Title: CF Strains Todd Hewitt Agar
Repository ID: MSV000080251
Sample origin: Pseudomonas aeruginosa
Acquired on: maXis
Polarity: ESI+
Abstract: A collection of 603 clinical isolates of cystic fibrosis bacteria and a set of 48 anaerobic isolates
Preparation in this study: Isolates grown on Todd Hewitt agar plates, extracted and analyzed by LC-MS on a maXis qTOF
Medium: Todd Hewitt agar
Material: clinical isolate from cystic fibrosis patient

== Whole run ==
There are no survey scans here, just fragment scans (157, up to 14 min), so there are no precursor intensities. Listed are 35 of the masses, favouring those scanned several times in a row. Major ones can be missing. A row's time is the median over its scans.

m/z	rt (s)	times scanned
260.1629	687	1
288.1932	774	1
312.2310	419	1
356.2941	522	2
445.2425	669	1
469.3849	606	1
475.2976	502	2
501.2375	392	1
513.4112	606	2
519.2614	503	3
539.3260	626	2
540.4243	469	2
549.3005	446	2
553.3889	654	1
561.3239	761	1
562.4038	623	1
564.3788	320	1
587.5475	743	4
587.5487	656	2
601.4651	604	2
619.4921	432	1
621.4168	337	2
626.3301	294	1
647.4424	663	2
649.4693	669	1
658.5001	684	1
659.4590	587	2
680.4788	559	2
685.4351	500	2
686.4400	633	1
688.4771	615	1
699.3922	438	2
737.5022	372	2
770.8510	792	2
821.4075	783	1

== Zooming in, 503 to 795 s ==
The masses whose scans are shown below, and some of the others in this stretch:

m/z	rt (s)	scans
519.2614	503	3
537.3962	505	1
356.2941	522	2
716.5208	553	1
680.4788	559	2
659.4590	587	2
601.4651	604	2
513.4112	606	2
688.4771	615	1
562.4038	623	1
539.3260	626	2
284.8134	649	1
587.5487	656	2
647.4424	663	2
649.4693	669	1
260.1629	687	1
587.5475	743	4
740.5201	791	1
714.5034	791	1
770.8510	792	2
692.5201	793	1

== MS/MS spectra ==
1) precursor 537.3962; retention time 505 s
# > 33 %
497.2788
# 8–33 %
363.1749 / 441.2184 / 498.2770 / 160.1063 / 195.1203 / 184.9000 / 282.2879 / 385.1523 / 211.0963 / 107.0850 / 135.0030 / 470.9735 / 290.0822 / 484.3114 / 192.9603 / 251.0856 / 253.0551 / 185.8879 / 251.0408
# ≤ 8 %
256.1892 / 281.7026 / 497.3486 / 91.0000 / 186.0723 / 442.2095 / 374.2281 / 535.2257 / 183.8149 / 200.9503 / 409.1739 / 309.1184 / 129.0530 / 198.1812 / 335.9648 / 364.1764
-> By mass alone: 160.1063 C6H14N3O2+, 107.0850 C8H11+. Formula: undetermined. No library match.

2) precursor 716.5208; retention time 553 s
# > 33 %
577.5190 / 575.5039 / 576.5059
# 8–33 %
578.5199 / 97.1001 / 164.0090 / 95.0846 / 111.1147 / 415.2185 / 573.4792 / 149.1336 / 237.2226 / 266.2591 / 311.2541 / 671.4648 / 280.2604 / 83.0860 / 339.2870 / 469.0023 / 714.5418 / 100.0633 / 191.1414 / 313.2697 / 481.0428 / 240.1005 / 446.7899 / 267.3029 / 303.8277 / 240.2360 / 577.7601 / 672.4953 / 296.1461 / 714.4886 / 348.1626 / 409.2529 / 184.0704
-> Best ion formula, uncertain: C39H75NO8P+.
Fragment ions: 83.0860: C6H11+ | 95.0846: C7H11+ | 97.1001: C7H13+ | 164.0090: C4H7NO4P+ | 191.1414: C13H19O+ | 267.3029: C19H39+ | 280.2604: C18H34NO+ | 339.2870: C21H39O3+ | 575.5039: C37H67O4+ | 576.5059: C33H71NO4P+ | 577.5190: C37H69O4+ | 671.4648: C37H68O8P+ loss of C2H7N | 672.4953: C37H71NO7P+ loss of C2H4O

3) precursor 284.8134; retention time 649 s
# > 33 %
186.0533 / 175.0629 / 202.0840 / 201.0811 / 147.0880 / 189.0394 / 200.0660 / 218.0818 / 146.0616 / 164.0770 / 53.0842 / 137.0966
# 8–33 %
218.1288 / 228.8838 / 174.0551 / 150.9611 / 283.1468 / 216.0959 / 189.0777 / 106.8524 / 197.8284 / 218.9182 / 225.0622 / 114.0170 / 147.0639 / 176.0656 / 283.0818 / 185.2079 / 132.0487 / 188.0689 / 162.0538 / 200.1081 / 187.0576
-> Formula: undetermined. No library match.

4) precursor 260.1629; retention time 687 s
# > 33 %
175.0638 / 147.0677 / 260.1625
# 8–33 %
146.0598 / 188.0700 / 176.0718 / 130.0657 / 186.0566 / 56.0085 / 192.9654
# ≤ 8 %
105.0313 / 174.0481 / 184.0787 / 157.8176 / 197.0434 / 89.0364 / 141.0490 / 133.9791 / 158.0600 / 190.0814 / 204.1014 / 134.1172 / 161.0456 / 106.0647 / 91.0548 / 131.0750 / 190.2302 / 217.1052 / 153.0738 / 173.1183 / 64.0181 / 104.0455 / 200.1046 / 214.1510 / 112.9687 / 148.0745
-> Best ion formula, uncertain: C16H22NO2+.

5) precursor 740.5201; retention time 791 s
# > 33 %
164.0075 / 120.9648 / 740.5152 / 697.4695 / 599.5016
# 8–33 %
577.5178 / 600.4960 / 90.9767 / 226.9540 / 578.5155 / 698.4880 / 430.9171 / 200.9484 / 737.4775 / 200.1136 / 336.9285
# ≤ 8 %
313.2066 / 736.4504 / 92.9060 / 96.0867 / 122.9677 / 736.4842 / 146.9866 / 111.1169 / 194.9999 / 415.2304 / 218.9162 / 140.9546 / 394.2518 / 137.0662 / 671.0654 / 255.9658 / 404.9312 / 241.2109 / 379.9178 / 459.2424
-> Ion C39H76NNaO8P+, likely [M+Na]+ of C39H76NO8P; structure open.
Fragment ions: 111.1169: C8H15+ | 164.0075: C2H8NNaO4P+ | 578.5155: C36H68NO4+ | 599.5016: C37H68NaO4+ | 740.5152: precursor

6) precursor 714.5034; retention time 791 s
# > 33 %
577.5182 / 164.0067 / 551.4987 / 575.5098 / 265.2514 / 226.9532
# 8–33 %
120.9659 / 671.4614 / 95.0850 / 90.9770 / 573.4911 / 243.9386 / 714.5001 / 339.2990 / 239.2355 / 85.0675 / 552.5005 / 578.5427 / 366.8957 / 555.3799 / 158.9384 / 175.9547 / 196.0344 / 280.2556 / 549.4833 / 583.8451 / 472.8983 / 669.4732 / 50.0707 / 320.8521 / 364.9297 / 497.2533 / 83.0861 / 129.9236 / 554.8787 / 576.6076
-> Tentatively the lipid PE 32:0 (C37H74NO8P, [M+Na]+).
Fragment ions: 83.0861: C6H11+ | 95.0850: C7H11+ | 164.0067: C2H8NNaO4P+ | 196.0344: C3H12NNaO5P+ | 239.2355: C16H31O+ | 555.3799: C29H57NaO6P+ | 671.4614: C35H69NaO8P+ loss of C2H5N | 714.5001: precursor

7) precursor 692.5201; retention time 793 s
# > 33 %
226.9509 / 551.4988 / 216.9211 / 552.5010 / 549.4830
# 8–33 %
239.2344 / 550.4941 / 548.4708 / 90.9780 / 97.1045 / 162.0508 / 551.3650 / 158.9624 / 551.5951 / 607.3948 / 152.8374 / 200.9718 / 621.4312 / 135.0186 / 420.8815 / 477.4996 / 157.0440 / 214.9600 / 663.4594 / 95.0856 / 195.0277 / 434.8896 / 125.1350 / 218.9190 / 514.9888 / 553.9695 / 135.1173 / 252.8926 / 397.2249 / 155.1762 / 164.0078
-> Comes out with scan 6, and together they fit one molecule, C37H74NO8P, as [M+Na]+ there and [M+H]+ here. phosphatidylethanolamine; PE 32:0; C37H74NO8P; [M+H]+.
Fragment ions: 95.0856: C7H11+ | 135.1173: C10H15+ | 195.0277: C9H7O5+ | 239.2344: C16H31O+ | 477.4996: C33H65O+ | 549.4830: C35H65O4+ | 550.4941: C31H69NO4P+ | 551.3650: C28H56O8P+ | 551.4988: C35H67O4+

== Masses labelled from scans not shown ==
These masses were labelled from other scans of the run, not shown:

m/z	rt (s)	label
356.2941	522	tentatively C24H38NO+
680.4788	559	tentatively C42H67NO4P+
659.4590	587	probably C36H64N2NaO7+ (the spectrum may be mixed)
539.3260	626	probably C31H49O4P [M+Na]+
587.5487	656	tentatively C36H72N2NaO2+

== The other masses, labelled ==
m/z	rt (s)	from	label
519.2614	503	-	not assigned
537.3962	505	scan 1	not assigned
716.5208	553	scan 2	tentatively C39H75NO8P+
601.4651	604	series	likely an ethoxylated polymer, one of a series 44.026 Da apart in neutral mass
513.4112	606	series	likely an ethoxylated polymer, one of a series 44.026 Da apart in neutral mass
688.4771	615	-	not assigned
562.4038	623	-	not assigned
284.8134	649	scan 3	not assigned
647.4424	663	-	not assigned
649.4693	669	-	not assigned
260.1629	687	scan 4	tentatively C16H22NO2+
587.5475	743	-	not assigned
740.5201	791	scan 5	probably C39H76NO8P [M+Na]+
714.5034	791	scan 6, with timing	probably [M+Na]+ of the molecule that gives 692.5201 (PE 32:0)
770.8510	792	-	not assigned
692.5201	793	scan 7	PE 32:0, C37H74NO8P [M+H]+

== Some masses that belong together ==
- At 793 s, 2 masses probably come from one molecule, PE 32:0 (C37H74NO8P): 692.5201 [M+H]+ and 714.5034 [M+Na]+.